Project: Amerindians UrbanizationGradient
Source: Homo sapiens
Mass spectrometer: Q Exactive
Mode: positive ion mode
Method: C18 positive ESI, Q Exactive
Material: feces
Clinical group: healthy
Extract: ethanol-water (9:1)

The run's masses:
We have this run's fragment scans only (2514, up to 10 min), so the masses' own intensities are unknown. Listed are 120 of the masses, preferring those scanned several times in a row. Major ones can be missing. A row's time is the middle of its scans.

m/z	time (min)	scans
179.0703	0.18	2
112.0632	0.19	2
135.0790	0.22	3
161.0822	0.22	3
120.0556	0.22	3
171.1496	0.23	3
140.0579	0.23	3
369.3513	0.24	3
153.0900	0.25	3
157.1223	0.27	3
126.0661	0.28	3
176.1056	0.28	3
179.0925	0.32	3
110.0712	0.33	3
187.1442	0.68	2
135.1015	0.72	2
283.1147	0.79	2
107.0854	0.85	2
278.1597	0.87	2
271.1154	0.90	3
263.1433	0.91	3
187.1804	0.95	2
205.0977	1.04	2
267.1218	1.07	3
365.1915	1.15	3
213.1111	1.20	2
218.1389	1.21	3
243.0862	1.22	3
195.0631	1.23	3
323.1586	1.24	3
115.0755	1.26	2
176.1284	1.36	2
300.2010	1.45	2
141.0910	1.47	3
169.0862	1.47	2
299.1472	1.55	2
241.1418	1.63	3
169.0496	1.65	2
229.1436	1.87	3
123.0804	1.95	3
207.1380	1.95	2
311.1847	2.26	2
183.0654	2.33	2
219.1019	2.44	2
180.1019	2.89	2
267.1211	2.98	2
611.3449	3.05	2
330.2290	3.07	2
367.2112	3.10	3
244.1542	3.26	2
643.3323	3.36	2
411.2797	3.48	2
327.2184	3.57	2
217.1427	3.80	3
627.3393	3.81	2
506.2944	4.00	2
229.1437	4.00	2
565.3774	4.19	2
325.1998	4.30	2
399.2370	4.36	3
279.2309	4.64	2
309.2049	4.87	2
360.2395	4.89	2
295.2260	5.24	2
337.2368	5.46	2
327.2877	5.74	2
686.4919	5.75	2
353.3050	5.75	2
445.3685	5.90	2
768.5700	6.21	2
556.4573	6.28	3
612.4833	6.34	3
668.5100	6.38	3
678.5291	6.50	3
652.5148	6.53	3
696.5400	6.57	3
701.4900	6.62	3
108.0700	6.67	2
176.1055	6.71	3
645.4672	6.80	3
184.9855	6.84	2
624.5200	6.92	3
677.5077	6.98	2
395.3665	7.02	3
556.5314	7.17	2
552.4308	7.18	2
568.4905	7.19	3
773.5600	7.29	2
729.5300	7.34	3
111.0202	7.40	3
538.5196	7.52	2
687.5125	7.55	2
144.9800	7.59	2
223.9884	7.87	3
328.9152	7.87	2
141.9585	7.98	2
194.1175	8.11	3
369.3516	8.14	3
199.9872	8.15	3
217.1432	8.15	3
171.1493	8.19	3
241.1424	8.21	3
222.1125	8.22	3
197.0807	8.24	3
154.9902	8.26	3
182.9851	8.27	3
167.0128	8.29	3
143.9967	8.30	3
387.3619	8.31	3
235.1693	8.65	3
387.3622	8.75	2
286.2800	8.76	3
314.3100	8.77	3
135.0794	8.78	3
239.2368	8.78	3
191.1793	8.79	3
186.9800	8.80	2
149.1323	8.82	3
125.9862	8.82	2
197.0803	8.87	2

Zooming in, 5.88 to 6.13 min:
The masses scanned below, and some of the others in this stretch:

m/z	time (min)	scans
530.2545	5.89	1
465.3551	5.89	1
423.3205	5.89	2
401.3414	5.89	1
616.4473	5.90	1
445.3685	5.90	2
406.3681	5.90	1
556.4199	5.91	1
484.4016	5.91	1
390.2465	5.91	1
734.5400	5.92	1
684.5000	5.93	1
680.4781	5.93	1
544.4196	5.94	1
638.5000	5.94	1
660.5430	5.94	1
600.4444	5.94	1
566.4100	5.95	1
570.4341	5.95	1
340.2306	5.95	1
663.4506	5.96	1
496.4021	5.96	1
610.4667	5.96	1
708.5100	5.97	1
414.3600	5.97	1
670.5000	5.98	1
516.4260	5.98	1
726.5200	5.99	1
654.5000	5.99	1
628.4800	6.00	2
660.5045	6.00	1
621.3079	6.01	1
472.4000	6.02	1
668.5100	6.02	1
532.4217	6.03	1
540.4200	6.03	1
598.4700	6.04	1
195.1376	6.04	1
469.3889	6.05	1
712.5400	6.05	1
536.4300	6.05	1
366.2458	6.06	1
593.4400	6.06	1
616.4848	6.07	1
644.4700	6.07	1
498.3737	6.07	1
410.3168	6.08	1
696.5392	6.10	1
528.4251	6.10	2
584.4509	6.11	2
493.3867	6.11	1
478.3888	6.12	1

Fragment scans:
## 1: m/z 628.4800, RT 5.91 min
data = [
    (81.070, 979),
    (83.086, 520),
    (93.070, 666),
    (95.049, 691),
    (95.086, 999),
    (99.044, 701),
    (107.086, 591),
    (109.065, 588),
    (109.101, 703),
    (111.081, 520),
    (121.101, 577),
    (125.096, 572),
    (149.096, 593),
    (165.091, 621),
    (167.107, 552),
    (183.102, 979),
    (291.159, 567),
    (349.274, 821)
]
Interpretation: Ion formula probably C35H66NO8+. (p = 0.64).
Peak assignments: 81.070: C6H9+; 83.086: C6H11+; 93.070: C7H9+; 95.049: C6H7O+; 95.086: C7H11+; 99.044: C5H7O2+; 107.086: C8H11+; 109.065: C7H9O+; 109.101: C8H13+; 111.081: C7H11O+; 149.096: C10H13O+; 165.091: C10H13O2+; 167.107: C10H15O2+; 183.102: C10H15O3+; 291.159: C17H23O4+; 349.274: C22H37O3+

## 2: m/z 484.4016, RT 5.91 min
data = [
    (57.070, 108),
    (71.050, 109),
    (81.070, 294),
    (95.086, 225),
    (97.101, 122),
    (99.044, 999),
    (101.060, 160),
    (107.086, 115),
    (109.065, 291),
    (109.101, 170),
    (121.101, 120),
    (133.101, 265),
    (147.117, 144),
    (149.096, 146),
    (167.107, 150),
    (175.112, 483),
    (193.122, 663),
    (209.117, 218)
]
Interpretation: Ion C28H54NO5+, likely [M+NH4]+ of C28H50O5; structure open. (p = 0.93).
Peak assignments: 57.070: C4H9+; 71.050: C4H7O+; 81.070: C6H9+; 95.086: C7H11+; 97.101: C7H13+; 99.044: C5H7O2+; 101.060: C5H9O2+; 107.086: C8H11+; 109.065: C7H9O+; 109.101: C8H13+; 147.117: C11H15+; 149.096: C10H13O+; 167.107: C10H15O2+; 175.112: C12H15O+; 193.122: C12H17O2+; 209.117: C12H17O3+

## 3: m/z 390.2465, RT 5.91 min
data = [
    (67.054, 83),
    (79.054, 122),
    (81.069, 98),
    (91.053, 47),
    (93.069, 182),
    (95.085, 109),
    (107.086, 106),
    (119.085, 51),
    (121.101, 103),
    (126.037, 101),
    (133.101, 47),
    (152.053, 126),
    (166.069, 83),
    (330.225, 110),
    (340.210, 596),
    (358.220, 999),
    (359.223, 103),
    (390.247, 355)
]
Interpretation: Ion formula probably C23H36NO2S+. (p = 0.80).
Peak assignments: 67.054: C5H7+; 79.054: C6H7+; 81.069: C6H9+; 107.086: C8H11+; 119.085: C9H11+; 126.037: C6H8NS+; 152.053: C8H10NS+; 166.069: C9H12NS+; 330.225: C21H32NS+ (C2H4O2 lost); 340.210: C22H30NS+; 358.220: C22H32NOS+ (CH4O lost); 390.247: C23H36NO2S+ (precursor)
Ranked candidates for C23H35NO2S [M+H]+: CCC(=O)CC(CCC=CC=CCCC=CC1CSC(C2CC2C)=N1)OC, p=0.11; not listed, p=0.89

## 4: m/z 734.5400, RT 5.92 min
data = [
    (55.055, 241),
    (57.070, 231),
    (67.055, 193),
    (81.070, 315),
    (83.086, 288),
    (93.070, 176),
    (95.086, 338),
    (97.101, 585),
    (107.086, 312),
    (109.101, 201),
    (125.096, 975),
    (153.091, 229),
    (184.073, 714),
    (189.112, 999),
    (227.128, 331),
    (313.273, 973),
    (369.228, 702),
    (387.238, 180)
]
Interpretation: Formula candidates: C39H76NO11+ 0.60. Under C39H76NO11+: assigned ions: 387.238 C20H35O7+, 369.228 C20H33O6+, 313.273 C19H37O3+, 227.128 C12H19O4+, 189.112 C9H17O4+, 153.091 C9H13O2+, 109.101 C8H13+, 107.086 C8H11+, 97.101 C7H13+, 95.086 C7H11+, 93.070 C7H9+, 83.086 C6H11+, 81.070 C6H9+, 67.055 C5H7+, 57.070 C4H9+, 55.055 C4H7+. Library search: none.

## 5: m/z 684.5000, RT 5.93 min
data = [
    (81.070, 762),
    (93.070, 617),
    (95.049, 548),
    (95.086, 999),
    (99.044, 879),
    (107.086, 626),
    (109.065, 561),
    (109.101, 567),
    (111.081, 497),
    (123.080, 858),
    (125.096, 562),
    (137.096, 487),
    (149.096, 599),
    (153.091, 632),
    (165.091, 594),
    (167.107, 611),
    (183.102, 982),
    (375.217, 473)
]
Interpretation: Low-mass fragments fit 149.096 C10H13O+, 137.096 C9H13O+, 111.081 C7H11O+, 109.101 C8H13+, 109.065 C7H9O+, 107.086 C8H11+, 99.044 C5H7O2+, 95.086 C7H11+, 95.049 C6H7O+, 93.070 C7H9+, 81.070 C6H9+. Formula candidates: C45H66NO4+ 0.18. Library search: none.

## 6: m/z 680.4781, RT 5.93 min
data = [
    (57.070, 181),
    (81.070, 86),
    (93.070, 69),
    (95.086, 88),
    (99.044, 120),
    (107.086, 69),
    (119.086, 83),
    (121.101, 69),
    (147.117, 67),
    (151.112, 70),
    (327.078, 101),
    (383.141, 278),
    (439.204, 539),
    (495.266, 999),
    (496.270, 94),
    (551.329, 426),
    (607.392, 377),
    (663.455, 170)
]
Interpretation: Likely Tris(2,4-di-tert-butylphenyl)phosphate, CC(C)(C)c1ccc(OP(=O)(Oc2ccc(C(C)(C)C)cc2C(C)(C)C)Oc2ccc(C(C)(C)C)cc2C(C)(C)C)c(C(C)(C)C)c1 (C42H63O4P, [M+NH4]+). (p = 0.81).
Peak assignments: 57.070: C4H9+ (piece *C(C)(C)C); 81.070: C6H9+; 93.070: C7H9+; 95.086: C7H11+; 107.086: C8H11+; 119.086: C9H11+; 147.117: C11H15+; 151.112: C10H15O+; 327.078: C18H16O4P+; 383.141: C22H24O4P+; 439.204: C26H32O4P+; 495.266: C30H40O4P+ (C12H27N lost); 551.329: C34H48O4P+ (C8H19N lost); 607.392: C38H56O4P+ (C4H11N lost); 663.455: C42H64O4P+ (NH3 lost)
Ranked candidates for C42H63O4P [M+NH4]+: Tris(2,4-di-tert-butylphenyl)phosphate, CC(C)(C)c1ccc(OP(=O)(Oc2ccc(C(C)(C)C)cc2C(C)(C)C)Oc2ccc(C(C)(C)C)cc2C(C)(C)C)c(C(C)(C)C)c1, p=0.81; not listed, p=0.19

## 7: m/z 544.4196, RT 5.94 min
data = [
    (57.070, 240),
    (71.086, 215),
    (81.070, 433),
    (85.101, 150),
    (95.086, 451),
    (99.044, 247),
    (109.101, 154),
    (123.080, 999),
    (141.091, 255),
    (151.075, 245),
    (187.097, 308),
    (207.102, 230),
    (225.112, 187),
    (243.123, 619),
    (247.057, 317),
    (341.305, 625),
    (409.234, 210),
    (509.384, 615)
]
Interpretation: Ion C30H58NO7+, likely [M+NH4]+ of C30H54O7; structure open. (p = 0.98).
Peak assignments: 57.070: C4H9+; 71.086: C5H11+; 81.070: C6H9+; 85.101: C6H13+; 95.086: C7H11+; 99.044: C5H7O2+; 109.101: C8H13+; 141.091: C8H13O2+; 151.075: C9H11O2+; 187.097: C9H15O4+; 207.102: C12H15O3+; 225.112: C12H17O4+; 243.123: C12H19O5+; 341.305: C21H41O3+; 509.384: C30H53O6+ (H2O + NH3 lost)

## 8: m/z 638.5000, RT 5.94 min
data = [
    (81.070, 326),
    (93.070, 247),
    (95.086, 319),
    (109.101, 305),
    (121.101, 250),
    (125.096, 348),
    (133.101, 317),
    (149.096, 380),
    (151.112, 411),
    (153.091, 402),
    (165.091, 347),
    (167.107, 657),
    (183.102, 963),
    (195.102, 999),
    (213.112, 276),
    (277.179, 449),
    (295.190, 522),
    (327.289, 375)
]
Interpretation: Ion formula probably C37H68NO7+. (p = 0.59).
Peak assignments: 81.070: C6H9+; 93.070: C7H9+; 95.086: C7H11+; 109.101: C8H13+; 149.096: C10H13O+; 151.112: C10H15O+; 153.091: C9H13O2+; 165.091: C10H13O2+; 167.107: C10H15O2+; 183.102: C10H15O3+; 195.102: C11H15O3+; 213.112: C11H17O4+; 277.179: C17H25O3+; 295.190: C17H27O4+; 327.289: C20H39O3+

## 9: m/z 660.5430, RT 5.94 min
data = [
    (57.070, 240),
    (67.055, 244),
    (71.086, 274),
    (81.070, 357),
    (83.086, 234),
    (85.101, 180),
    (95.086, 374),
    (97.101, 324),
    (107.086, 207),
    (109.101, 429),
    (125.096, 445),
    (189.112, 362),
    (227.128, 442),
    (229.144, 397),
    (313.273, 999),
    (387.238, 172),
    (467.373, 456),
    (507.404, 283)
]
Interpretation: Ion formula probably C37H74NO8+.
Peak assignments: 57.070: C4H9+; 67.055: C5H7+; 71.086: C5H11+; 81.070: C6H9+; 83.086: C6H11+; 85.101: C6H13+; 95.086: C7H11+; 97.101: C7H13+; 107.086: C8H11+; 109.101: C8H13+; 189.112: C9H17O4+; 227.128: C12H19O4+; 229.144: C12H21O4+; 313.273: C19H37O3+

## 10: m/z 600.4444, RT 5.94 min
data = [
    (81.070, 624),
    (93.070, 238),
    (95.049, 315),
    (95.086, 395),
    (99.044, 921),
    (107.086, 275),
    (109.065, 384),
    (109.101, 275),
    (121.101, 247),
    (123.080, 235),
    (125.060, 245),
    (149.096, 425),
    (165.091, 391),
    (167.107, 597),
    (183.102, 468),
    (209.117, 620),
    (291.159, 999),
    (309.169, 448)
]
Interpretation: Ion C33H62NO8+, likely [M+NH4]+ of C33H58O8; structure open. (p = 0.80).
Peak assignments: 81.070: C6H9+; 93.070: C7H9+; 95.049: C6H7O+; 95.086: C7H11+; 99.044: C5H7O2+; 107.086: C8H11+; 109.065: C7H9O+; 109.101: C8H13+; 125.060: C7H9O2+; 149.096: C10H13O+; 165.091: C10H13O2+; 167.107: C10H15O2+; 183.102: C10H15O3+; 209.117: C12H17O3+; 291.159: C17H23O4+; 309.169: C17H25O5+

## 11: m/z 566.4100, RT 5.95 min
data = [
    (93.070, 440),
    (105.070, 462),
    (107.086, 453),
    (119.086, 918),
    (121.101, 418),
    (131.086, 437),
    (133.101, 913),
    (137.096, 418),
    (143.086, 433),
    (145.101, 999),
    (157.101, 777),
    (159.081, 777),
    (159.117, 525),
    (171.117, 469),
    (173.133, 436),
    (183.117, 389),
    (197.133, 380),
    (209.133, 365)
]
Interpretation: Low-mass fragments fit 173.133 C13H17+, 171.117 C13H15+, 159.117 C12H15+, 157.101 C12H13+, 145.101 C11H13+, 143.086 C11H11+, 137.096 C9H13O+, 131.086 C10H11+, 119.086 C9H11+, 107.086 C8H11+, 105.070 C8H9+, 93.070 C7H9+. Formula candidates: C38H52N3O+ 0.13. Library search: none.

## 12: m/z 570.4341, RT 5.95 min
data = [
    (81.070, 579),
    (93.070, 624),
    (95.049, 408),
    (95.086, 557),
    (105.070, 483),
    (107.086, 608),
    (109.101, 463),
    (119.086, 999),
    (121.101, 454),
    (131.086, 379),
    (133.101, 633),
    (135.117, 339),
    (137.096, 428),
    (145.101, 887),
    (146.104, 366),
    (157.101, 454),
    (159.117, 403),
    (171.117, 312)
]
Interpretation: Ion formula probably C39H56NO2+. (p = 0.71).
Peak assignments: 81.070: C6H9+; 93.070: C7H9+; 95.049: C6H7O+; 95.086: C7H11+; 105.070: C8H9+; 107.086: C8H11+; 109.101: C8H13+; 119.086: C9H11+; 131.086: C10H11+; 135.117: C10H15+; 137.096: C9H13O+; 145.101: C11H13+; 157.101: C12H13+; 159.117: C12H15+; 171.117: C13H15+

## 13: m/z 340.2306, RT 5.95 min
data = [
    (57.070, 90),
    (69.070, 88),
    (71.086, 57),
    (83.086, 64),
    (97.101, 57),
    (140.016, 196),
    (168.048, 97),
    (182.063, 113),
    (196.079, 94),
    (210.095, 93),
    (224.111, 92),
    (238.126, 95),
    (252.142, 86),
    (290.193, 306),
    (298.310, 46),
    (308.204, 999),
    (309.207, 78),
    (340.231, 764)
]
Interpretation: Ion C19H34NO2S+, likely [M+H]+ of C19H33NO2S; structure open. (p = 0.83).
Peak assignments: 57.070: C4H9+; 69.070: C5H9+; 71.086: C5H11+; 83.086: C6H11+; 97.101: C7H13+; 140.016: C6H6NOS+; 168.048: C8H10NOS+ (C11H24O lost); 182.063: C9H12NOS+ (C10H22O lost); 196.079: C10H14NOS+ (C9H20O lost); 210.095: C11H16NOS+ (C8H18O lost); 224.111: C12H18NOS+ (C7H16O lost); 238.126: C13H20NOS+ (C6H14O lost); 252.142: C14H22NOS+ (C5H12O lost); 290.193: C18H28NS+; 308.204: C18H30NOS+ (CH4O lost); 340.231: C19H34NO2S+ (precursor)

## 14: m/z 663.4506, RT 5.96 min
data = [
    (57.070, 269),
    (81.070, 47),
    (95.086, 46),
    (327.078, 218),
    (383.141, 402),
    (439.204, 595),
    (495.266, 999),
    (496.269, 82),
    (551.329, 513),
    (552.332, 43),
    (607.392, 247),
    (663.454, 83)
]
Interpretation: Appears at about the same time as scan 6, and together they fit one molecule, C42H63O4P, as [M+NH4]+ there and [M+H]+ here. The ion is then C42H64O4P+.
Peak assignments: 57.070: C4H9+; 81.070: C6H9+; 95.086: C7H11+; 327.078: C18H16O4P+; 383.141: C22H24O4P+; 439.204: C26H32O4P+; 495.266: C30H40O4P+ (C12H24 lost); 551.329: C34H48O4P+ (C8H16 lost); 607.392: C38H56O4P+ (C4H8 lost); 663.454: C42H64O4P+ (precursor)

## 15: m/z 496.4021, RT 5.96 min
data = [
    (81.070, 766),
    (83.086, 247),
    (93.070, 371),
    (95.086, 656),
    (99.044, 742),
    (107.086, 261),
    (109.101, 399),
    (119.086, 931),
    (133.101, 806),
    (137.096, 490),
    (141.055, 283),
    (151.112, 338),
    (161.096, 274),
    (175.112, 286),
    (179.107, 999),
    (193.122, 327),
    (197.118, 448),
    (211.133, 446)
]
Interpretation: Ion formula probably C29H54NO5+. This ion alone may not settle the call. (p = 0.76).
Peak assignments: 81.070: C6H9+; 83.086: C6H11+; 93.070: C7H9+; 95.086: C7H11+; 99.044: C5H7O2+; 107.086: C8H11+; 109.101: C8H13+; 119.086: C9H11+; 137.096: C9H13O+; 141.055: C7H9O3+; 151.112: C10H15O+; 161.096: C11H13O+; 175.112: C12H15O+; 179.107: C11H15O2+; 193.122: C12H17O2+; 197.118: C11H17O3+; 211.133: C12H19O3+

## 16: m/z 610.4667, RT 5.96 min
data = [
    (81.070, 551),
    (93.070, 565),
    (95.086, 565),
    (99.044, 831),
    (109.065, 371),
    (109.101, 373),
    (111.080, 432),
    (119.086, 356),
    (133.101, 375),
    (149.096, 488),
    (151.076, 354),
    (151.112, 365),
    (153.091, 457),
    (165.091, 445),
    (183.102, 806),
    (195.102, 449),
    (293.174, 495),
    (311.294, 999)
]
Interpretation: Ion C35H64NO7+, likely [M+NH4]+ of C35H60O7; structure open. (p = 0.74).
Peak assignments: 81.070: C6H9+; 93.070: C7H9+; 95.086: C7H11+; 99.044: C5H7O2+; 109.065: C7H9O+; 109.101: C8H13+; 111.080: C7H11O+; 119.086: C9H11+; 149.096: C10H13O+; 151.076: C9H11O2+; 151.112: C10H15O+; 153.091: C9H13O2+; 165.091: C10H13O2+; 183.102: C10H15O3+; 195.102: C11H15O3+; 293.174: C17H25O4+; 311.294: C20H39O2+
Ranked candidates for C35H60O7 [M+NH4]+: CCCCCCCCCCCCC(O)C1CCC(C(O)CCCCC(=O)CC2CCCC(CC3=CC(C)OC3=O)O2)O1, p=0.20; CCCCCCCCCCCCC(O)C1CCC(C(O)CCCCCC(=O)C=CCCC(O)CC2=CC(C)OC2=O)O1, p=0.03; not listed, p=0.77

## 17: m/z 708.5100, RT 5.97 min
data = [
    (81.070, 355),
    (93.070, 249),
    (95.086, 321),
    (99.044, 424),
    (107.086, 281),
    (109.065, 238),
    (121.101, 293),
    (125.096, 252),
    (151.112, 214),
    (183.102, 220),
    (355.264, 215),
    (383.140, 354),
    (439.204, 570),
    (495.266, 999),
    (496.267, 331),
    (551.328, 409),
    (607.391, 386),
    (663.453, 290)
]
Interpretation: Neutral losses: C2H7N to 663.453. Low-mass fragments fit 151.112 C10H15O+, 109.065 C7H9O+, 107.086 C8H11+, 99.044 C5H7O2+, 95.086 C7H11+, 93.070 C7H9+, 81.070 C6H9+. No confident formula. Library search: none.

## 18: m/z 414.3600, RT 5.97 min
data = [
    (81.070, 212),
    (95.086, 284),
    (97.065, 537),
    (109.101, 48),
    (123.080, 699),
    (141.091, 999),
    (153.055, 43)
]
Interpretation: Ion C24H48NO4+, likely [M+NH4]+ of C24H44O4; structure open. (p = 0.98).
Peak assignments: 81.070: C6H9+; 95.086: C7H11+; 97.065: C6H9O+; 109.101: C8H13+; 141.091: C8H13O2+; 153.055: C8H9O3+

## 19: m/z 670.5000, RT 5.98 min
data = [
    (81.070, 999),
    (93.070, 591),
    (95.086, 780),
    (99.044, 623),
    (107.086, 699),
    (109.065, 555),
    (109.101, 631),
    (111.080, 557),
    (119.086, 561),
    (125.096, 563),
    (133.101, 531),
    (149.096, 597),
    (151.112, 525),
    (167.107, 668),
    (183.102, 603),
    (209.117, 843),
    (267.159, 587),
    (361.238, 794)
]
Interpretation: Low-mass fragments fit 151.112 C10H15O+, 149.096 C10H13O+, 119.086 C9H11+, 111.080 C7H11O+, 109.101 C8H13+, 109.065 C7H9O+, 107.086 C8H11+, 99.044 C5H7O2+, 95.086 C7H11+, 93.070 C7H9+, 81.070 C6H9+. Formula candidates: C34H73NO9P+ 0.09. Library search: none.

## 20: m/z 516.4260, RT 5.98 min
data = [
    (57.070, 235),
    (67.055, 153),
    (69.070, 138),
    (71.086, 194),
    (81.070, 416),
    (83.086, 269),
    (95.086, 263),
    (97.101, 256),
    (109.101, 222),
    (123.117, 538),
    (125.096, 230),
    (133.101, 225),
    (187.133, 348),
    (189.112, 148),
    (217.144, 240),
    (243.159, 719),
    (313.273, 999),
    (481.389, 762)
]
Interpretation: Ion formula probably C29H58NO6+.
Peak assignments: 57.070: C4H9+; 67.055: C5H7+; 69.070: C5H9+; 71.086: C5H11+; 81.070: C6H9+; 83.086: C6H11+; 95.086: C7H11+; 97.101: C7H13+; 109.101: C8H13+; 123.117: C9H15+; 187.133: C10H19O3+; 189.112: C9H17O4+; 217.144: C11H21O4+; 243.159: C13H23O4+; 313.273: C19H37O3+; 481.389: C29H53O5+ (H2O + NH3 lost)

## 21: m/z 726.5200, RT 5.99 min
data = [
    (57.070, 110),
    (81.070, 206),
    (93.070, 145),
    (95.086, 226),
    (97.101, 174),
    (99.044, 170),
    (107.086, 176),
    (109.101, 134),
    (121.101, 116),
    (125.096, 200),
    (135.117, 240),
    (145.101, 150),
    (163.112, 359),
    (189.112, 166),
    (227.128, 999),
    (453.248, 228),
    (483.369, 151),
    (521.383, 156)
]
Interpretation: Ion C40H72NO10+, likely [M+NH4]+ of C40H68O10; structure open. (p = 0.79).
Peak assignments: 57.070: C4H9+; 81.070: C6H9+; 93.070: C7H9+; 95.086: C7H11+; 97.101: C7H13+; 99.044: C5H7O2+; 107.086: C8H11+; 109.101: C8H13+; 135.117: C10H15+; 145.101: C11H13+; 163.112: C11H15O+; 189.112: C9H17O4+; 227.128: C12H19O4+; 453.248: C24H37O8+; 483.369: C28H51O6+; 521.383: C31H53O6+

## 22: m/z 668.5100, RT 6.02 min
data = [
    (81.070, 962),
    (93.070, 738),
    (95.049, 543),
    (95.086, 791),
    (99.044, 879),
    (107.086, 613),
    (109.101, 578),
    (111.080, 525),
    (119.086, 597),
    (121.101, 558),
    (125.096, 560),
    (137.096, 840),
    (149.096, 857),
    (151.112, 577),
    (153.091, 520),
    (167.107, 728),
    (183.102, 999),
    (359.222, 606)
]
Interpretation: Ion C38H70NO8+, likely [M+NH4]+ of C38H66O8; structure open. (p = 0.76).
Peak assignments: 81.070: C6H9+; 93.070: C7H9+; 95.049: C6H7O+; 95.086: C7H11+; 99.044: C5H7O2+; 107.086: C8H11+; 109.101: C8H13+; 111.080: C7H11O+; 119.086: C9H11+; 137.096: C9H13O+; 149.096: C10H13O+; 151.112: C10H15O+; 153.091: C9H13O2+; 167.107: C10H15O2+; 183.102: C10H15O3+; 359.222: C22H31O4+

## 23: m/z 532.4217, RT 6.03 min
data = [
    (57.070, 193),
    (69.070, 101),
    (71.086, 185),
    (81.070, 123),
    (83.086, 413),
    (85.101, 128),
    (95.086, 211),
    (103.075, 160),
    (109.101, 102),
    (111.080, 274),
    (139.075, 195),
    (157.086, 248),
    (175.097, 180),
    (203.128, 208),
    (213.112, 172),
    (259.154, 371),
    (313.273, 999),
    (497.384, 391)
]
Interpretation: Ion formula probably C29H58NO7+.
Peak assignments: 57.070: C4H9+; 69.070: C5H9+; 71.086: C5H11+; 81.070: C6H9+; 83.086: C6H11+; 85.101: C6H13+; 95.086: C7H11+; 103.075: C5H11O2+; 109.101: C8H13+; 111.080: C7H11O+; 139.075: C8H11O2+; 157.086: C8H13O3+; 175.097: C8H15O4+; 203.128: C10H19O4+; 213.112: C11H17O4+; 259.154: C13H23O5+; 313.273: C19H37O3+; 497.384: C29H53O6+ (H2O + NH3 lost)

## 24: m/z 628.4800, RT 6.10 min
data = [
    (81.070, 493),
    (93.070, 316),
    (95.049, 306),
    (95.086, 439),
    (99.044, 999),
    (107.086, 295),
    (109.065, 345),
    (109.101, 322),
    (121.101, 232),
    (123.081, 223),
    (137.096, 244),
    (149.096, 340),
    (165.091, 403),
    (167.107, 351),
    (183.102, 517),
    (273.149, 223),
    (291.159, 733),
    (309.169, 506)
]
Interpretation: Ion formula probably C35H66NO8+. (p = 0.64).
Peak assignments: 81.070: C6H9+; 93.070: C7H9+; 95.049: C6H7O+; 95.086: C7H11+; 99.044: C5H7O2+; 107.086: C8H11+; 109.065: C7H9O+; 109.101: C8H13+; 137.096: C9H13O+; 149.096: C10H13O+; 165.091: C10H13O2+; 167.107: C10H15O2+; 183.102: C10H15O3+; 273.149: C17H21O3+; 291.159: C17H23O4+; 309.169: C17H25O5+

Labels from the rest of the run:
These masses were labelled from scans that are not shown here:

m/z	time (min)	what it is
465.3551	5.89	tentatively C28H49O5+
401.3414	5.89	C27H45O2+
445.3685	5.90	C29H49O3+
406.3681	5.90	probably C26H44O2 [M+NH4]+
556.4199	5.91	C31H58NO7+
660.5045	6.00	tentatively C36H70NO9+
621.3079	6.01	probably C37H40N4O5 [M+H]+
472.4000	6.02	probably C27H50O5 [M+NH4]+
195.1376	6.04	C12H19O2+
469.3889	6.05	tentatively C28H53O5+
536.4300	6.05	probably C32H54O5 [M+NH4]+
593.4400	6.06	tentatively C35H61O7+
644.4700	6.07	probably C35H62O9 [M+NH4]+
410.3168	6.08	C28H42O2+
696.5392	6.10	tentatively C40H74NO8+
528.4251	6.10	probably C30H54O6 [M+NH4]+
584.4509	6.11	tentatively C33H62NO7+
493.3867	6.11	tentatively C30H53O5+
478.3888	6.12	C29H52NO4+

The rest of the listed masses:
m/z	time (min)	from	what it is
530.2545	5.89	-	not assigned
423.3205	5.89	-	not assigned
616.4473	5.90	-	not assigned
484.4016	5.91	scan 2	probably C28H50O5 [M+NH4]+
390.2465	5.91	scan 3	tentatively C23H36NO2S+
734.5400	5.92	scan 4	not assigned
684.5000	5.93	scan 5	not assigned
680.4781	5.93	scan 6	likely Tris(2,4-di-tert-butylphenyl)phosphate, C42H63O4P [M+NH4]+, usually a lab contaminant
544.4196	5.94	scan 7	probably C30H54O7 [M+NH4]+
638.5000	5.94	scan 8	tentatively C37H68NO7+
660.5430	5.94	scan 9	tentatively C37H74NO8+
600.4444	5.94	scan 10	probably C33H58O8 [M+NH4]+
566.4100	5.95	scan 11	not assigned
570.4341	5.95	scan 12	tentatively C39H56NO2+
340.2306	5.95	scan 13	probably C19H33NO2S [M+H]+
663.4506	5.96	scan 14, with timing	probably [M+H]+ of the molecule that gives 680.4781 (likely Tris(2,4-di-tert-butylphenyl)phosphate), usually a lab contaminant
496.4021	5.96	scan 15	tentatively C29H54NO5+
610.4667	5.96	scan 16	probably C35H60O7 [M+NH4]+
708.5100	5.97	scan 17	not assigned
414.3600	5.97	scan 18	probably C24H44O4 [M+NH4]+
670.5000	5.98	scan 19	not assigned
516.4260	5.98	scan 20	tentatively C29H58NO6+
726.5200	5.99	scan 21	probably C40H68O10 [M+NH4]+
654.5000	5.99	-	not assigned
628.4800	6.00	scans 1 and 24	tentatively C35H66NO8+
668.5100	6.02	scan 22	probably C38H66O8 [M+NH4]+
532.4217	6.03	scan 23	tentatively C29H58NO7+
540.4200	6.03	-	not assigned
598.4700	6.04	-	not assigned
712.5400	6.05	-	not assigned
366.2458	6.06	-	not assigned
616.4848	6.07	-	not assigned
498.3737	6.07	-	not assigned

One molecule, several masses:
- At 5.93 min, 2 masses probably come from one molecule, likely Tris(2,4-di-tert-butylphenyl)phosphate (C42H63O4P), usually a lab contaminant: 680.4781 [M+NH4]+ and 663.4506 [M+H]+.